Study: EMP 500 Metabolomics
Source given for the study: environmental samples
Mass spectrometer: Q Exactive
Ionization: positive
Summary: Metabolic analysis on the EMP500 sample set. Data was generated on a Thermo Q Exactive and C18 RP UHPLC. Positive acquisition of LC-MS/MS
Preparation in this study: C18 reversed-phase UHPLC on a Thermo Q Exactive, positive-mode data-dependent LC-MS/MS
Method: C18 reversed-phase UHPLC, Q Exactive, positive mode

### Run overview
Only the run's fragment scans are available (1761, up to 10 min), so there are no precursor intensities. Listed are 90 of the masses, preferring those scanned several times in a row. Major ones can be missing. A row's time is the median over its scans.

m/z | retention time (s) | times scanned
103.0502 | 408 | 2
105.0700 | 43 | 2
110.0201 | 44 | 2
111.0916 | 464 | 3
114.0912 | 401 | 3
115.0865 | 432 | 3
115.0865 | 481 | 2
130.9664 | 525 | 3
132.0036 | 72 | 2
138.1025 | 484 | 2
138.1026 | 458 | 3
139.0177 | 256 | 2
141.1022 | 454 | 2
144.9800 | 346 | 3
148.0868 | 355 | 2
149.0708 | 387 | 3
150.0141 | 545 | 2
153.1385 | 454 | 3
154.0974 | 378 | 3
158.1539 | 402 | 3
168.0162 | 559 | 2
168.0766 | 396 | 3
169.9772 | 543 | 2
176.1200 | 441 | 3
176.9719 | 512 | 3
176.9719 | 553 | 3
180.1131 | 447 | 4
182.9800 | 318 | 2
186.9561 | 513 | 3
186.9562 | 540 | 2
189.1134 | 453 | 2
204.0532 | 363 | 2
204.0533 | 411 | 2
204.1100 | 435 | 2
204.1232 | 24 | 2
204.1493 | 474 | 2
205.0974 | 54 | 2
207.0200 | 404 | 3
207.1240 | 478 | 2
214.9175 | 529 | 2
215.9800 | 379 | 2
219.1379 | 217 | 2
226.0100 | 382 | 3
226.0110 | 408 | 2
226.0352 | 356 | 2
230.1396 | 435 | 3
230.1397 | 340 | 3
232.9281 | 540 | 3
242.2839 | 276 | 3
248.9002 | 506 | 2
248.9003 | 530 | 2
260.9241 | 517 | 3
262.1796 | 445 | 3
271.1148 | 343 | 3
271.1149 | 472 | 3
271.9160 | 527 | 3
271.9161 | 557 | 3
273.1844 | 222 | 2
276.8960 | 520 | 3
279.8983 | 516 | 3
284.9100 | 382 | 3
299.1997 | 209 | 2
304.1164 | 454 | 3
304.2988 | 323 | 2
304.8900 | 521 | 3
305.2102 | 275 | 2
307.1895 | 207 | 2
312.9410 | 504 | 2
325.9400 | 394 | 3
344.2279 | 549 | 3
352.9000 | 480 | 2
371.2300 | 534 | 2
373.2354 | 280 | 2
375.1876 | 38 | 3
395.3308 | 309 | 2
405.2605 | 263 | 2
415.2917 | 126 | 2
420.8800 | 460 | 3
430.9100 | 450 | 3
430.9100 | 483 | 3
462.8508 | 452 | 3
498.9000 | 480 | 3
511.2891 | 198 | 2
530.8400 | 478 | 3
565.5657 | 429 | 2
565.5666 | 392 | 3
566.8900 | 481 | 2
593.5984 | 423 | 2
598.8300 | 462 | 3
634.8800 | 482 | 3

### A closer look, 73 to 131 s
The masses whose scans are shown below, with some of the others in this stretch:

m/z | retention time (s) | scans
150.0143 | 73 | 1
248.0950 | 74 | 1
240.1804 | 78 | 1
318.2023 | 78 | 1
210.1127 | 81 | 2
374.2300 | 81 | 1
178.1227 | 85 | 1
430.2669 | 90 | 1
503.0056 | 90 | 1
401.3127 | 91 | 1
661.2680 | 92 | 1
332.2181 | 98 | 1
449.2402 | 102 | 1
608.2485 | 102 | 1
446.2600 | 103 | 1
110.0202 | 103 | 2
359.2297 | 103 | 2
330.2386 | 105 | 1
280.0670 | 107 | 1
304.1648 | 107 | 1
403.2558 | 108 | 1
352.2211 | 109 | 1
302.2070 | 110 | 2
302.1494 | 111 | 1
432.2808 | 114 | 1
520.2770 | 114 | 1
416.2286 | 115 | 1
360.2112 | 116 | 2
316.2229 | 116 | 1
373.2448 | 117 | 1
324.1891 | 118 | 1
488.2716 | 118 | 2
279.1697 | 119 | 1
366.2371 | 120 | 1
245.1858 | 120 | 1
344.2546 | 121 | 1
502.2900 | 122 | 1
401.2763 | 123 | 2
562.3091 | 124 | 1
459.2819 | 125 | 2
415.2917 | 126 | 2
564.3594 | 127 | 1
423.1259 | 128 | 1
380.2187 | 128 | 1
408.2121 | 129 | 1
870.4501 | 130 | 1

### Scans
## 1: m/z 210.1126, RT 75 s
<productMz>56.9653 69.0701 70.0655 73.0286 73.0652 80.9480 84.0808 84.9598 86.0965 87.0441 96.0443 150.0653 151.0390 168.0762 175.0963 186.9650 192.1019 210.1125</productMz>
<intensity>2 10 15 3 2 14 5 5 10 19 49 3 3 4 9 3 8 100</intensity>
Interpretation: The ion is C11H16NO3+.

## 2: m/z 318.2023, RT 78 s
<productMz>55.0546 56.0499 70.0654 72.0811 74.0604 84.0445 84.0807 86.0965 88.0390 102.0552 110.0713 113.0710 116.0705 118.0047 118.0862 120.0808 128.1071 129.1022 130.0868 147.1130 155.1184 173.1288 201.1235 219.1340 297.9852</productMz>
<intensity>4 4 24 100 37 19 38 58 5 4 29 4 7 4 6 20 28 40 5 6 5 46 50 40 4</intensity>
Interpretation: Ion C14H28N3O5+, likely [M+H]+ of C14H27N3O5; structure open.
Candidates for C14H27N3O5 [M+H]+, with the chance of each: 26% Val-Thr-Val, CC(C)C(N)C(=O)NC(C(=O)NC(C(=O)O)C(C)C)C(C)O | 74% something else

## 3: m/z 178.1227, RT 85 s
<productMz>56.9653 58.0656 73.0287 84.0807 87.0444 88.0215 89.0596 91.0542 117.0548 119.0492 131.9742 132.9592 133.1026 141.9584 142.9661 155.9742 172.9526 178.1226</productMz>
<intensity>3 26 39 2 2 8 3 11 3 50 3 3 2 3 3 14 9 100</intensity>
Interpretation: The ion is C11H16NO+.
Candidates for C11H16NO [M]+, with the chance of each: 40% trimethyl(phenacyl)azanium, C[N+](C)(C)CC(=O)c1ccccc1 | 14% (2-formylphenyl)methyl-trimethylazanium, C[N+](C)(C)Cc1ccccc1C=O | 10% (3-formylphenyl)methyl-trimethylazanium, C[N+](C)(C)Cc1cccc(C=O)c1 | 3% (4-formylphenyl)methyl-trimethylazanium, C[N+](C)(C)Cc1ccc(C=O)cc1 | 33% something else

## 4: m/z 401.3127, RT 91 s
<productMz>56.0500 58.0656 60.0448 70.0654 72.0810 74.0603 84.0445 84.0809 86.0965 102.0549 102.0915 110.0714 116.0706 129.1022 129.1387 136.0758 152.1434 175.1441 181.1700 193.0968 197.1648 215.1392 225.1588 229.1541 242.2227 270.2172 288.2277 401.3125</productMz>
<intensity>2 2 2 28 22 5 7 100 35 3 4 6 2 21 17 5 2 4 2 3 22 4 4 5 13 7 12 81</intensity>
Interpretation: Ion formula probably C20H41N4O4+.

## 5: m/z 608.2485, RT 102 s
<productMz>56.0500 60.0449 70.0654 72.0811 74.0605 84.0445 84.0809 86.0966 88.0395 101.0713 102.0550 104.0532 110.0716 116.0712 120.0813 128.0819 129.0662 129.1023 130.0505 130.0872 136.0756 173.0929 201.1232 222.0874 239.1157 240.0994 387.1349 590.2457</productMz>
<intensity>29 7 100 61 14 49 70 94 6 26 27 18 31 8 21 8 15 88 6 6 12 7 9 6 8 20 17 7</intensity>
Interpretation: Low-mass fragments fit 86.0966 C5H12N+, 84.0809 C5H10N+, 84.0445 C4H6NO+, 72.0811 C4H10N+, 70.0654 C4H8N+. Often a marker: 86.0966 (leucine or isoleucine immonium), 84.0809 (lysine or pipecolate immonium), 84.0445 (glutamate or glutamine fragment); isomers are possible. No confident formula. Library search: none.

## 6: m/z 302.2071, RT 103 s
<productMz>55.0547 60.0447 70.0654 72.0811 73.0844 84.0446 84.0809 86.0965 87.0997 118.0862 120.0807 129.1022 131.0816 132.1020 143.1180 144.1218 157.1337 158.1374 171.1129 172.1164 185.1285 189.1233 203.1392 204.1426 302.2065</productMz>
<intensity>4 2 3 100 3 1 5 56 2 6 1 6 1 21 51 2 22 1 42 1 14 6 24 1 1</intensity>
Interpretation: Ion C14H28N3O4+, likely [M+H]+ of C14H27N3O4; structure open.
Candidates for C14H27N3O4 [M+H]+, with the chance of each: 17% Ala-Val-Ile, CCC(C)C(NC(=O)C(NC(=O)C(C)N)C(C)C)C(=O)O | 12% Ala-Val-Leu, CC(C)CC(NC(=O)C(NC(=O)C(C)N)C(C)C)C(=O)O | 71% something else

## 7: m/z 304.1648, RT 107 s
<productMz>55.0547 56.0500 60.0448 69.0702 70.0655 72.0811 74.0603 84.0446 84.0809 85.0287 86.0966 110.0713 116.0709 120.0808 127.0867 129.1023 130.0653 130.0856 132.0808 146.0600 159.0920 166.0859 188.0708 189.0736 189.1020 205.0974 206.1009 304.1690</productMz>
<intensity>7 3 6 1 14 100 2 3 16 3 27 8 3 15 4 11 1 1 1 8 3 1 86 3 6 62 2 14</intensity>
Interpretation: Putatively Val-trp (C16H21N3O3, [M+H]+): CC(C)C(N)C(=O)NC(Cc1c[nH]c2ccccc12)C(=O)O. Belongs to Organic acids and derivatives > Carboxylic acids and derivatives.

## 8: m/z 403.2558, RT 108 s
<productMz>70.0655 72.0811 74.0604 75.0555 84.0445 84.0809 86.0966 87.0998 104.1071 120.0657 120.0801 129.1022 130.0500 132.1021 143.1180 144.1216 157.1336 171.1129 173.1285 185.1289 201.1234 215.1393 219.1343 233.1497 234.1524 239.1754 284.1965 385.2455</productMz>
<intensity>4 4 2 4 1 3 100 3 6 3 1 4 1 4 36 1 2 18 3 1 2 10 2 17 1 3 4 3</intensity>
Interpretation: Ion C18H35N4O6+, likely [M+H]+ of C18H34N4O6; structure open. Class: Polypeptides.

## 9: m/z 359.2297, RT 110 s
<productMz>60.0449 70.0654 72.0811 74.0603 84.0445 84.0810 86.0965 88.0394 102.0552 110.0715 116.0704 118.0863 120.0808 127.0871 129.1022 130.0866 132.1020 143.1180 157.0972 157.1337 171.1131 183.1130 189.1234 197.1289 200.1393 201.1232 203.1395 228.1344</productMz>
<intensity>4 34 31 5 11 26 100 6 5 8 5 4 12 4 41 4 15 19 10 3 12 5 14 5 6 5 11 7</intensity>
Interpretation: Ion C16H31N4O5+, likely [M+H]+ of C16H30N4O5; structure open.

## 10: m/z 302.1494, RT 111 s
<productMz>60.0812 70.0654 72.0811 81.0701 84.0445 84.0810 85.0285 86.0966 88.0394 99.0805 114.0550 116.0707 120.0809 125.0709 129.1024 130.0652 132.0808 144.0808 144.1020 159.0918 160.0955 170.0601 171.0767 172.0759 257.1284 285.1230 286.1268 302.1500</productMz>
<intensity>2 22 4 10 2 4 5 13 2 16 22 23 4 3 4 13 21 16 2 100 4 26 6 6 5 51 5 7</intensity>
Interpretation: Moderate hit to trp-pro, NC(Cc1c[nH]c2ccccc12)C(=O)N1CCCC1C(=O)O; C16H19N3O3 as [M+H]+. The formula is firmer than the structure. Belongs to Organic acids and derivatives > Carboxylic acids and derivatives.

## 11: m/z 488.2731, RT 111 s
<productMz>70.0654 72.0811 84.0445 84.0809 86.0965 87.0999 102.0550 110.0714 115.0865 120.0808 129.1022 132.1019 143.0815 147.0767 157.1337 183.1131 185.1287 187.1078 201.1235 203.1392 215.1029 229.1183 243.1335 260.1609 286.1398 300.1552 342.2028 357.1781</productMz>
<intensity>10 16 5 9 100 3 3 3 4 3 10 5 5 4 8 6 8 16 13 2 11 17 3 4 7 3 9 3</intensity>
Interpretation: Ion C21H38N5O8+, likely [M+H]+ of C21H37N5O8; structure open. Class: Polypeptides.

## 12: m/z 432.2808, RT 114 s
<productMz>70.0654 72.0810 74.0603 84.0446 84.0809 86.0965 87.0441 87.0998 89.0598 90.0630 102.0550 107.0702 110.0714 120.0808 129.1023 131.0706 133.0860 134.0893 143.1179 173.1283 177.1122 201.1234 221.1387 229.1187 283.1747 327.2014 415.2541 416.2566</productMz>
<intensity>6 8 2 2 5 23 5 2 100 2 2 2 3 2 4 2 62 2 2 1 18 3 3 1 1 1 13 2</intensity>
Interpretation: The ion is C18H42NO10+. Class: Organooxygen compounds.

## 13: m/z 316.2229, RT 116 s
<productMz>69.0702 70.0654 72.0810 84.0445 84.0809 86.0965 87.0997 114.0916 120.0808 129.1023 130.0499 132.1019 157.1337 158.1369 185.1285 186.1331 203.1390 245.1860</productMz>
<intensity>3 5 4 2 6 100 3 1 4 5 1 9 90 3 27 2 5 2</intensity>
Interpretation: Ion C15H30N3O4+, likely [M+H]+ of C15H29N3O4; structure open.
Candidates for C15H29N3O4 [M+H]+, with the chance of each: 8% Ala-Ile-Ile, CCC(C)C(NC(=O)C(NC(=O)C(C)N)C(C)CC)C(=O)O | 6% Ala-Ile-Leu, CCC(C)C(NC(=O)C(C)N)C(=O)NC(CC(C)C)C(=O)O | 5% Ala-Leu-Ile, CCC(C)C(NC(=O)C(CC(C)C)NC(=O)C(C)N)C(=O)O | 3% Ala-Leu-Leu, CC(C)CC(NC(=O)C(CC(C)C)NC(=O)C(C)N)C(=O)O | 78% something else

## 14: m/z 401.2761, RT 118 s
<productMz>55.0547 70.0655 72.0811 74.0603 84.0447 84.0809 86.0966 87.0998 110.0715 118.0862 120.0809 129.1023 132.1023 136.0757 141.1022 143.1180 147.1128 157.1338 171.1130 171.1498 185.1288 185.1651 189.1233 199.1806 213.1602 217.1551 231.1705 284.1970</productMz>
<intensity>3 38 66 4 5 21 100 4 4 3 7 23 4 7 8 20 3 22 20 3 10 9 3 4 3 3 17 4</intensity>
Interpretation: Ion C19H37N4O5+, likely [M+H]+ of C19H36N4O5; structure open. Class: Polypeptides.

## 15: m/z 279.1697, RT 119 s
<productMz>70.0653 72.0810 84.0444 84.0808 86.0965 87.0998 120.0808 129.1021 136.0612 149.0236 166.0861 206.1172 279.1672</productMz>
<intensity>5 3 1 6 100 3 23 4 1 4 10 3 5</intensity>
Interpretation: H-Leu-Phe-OH, C15H22N2O3, [M+H]+, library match (level 2). SMILES CC(C)CC(N)C(=O)NC(Cc1ccccc1)C(=O)O Stereochemistry is not determined. Compound class: Organic acids and derivatives / Carboxylic acids and derivatives.

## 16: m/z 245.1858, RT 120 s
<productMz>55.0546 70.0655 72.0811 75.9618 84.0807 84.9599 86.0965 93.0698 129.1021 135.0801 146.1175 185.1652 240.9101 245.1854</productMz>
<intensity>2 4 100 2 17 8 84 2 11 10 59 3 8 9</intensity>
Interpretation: Ion C12H25N2O3+, likely [M+H]+ of C12H24N2O3; structure open. Class: Carboxylic acids and derivatives.

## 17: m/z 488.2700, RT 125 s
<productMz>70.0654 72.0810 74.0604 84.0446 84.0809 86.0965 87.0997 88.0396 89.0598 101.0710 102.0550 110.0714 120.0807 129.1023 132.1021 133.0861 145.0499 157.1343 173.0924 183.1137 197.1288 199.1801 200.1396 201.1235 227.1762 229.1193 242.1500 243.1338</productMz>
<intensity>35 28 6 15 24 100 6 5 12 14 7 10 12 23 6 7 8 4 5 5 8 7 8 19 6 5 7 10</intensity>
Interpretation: The ion is C21H38N5O8+.

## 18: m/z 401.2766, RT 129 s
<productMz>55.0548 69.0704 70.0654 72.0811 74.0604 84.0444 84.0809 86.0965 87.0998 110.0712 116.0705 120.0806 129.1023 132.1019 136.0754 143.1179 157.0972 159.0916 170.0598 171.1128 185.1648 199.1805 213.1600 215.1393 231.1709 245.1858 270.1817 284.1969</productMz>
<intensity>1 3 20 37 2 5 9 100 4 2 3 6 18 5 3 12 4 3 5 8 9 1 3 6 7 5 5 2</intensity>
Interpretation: Ion C19H37N4O5+, likely [M+H]+ of C19H36N4O5; structure open. Class: Polypeptides.

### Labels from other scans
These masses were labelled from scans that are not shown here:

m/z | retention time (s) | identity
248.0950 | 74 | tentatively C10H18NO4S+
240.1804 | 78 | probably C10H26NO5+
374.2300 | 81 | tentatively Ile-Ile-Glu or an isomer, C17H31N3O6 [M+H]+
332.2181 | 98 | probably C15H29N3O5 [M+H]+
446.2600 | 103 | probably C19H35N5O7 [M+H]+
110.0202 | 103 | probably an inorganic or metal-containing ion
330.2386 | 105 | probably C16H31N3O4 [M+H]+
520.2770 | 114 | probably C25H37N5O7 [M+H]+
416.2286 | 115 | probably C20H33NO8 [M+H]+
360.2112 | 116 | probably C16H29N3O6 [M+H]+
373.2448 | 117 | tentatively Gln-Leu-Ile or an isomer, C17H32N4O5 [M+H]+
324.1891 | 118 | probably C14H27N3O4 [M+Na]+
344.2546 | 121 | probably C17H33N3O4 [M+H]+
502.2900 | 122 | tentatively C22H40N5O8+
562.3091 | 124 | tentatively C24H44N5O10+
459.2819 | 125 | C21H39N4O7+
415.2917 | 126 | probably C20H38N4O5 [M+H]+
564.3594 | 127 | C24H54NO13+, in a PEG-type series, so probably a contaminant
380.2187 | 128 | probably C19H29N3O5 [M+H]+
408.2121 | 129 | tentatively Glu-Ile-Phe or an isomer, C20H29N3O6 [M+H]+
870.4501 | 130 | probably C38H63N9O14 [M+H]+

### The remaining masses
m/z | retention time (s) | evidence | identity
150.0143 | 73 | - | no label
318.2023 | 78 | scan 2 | probably C14H27N3O5 [M+H]+
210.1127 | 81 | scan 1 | C11H16NO3+
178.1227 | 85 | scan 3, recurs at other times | C11H16NO+ (perhaps background, or a peak's tail)
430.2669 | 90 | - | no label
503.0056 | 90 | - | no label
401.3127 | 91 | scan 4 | tentatively C20H41N4O4+
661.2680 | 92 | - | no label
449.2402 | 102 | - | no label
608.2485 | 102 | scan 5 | no label
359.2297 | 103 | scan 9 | probably C16H30N4O5 [M+H]+
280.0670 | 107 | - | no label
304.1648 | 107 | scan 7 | putatively Val-trp, C16H21N3O3 [M+H]+
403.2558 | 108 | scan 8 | probably C18H34N4O6 [M+H]+
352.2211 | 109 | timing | probably [M+Na]+ of the molecule that gives 330.2386 (C16H31N3O4)
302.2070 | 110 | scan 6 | probably C14H27N3O4 [M+H]+
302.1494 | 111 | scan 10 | tentatively trp-pro or an isomer, C16H19N3O3 [M+H]+
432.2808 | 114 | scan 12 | C18H42NO10+
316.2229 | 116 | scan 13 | probably C15H29N3O4 [M+H]+
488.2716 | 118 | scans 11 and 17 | probably C21H37N5O8 [M+H]+
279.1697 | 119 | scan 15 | putatively H-Leu-Phe-OH or an isomer, C15H22N2O3 [M+H]+
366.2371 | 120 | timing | probably [M+Na]+ of the molecule that gives 344.2546 (C17H33N3O4)
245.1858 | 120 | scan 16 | probably C12H24N2O3 [M+H]+
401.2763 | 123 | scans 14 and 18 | probably C19H36N4O5 [M+H]+
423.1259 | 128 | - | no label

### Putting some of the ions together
- At 105 s, 2 masses probably come from one molecule, C16H31N3O4: 330.2386 [M+H]+ and 352.2211 [M+Na]+.
- At 121 s, 2 masses probably come from one molecule, C17H33N3O4: 344.2546 [M+H]+ and 366.2371 [M+Na]+.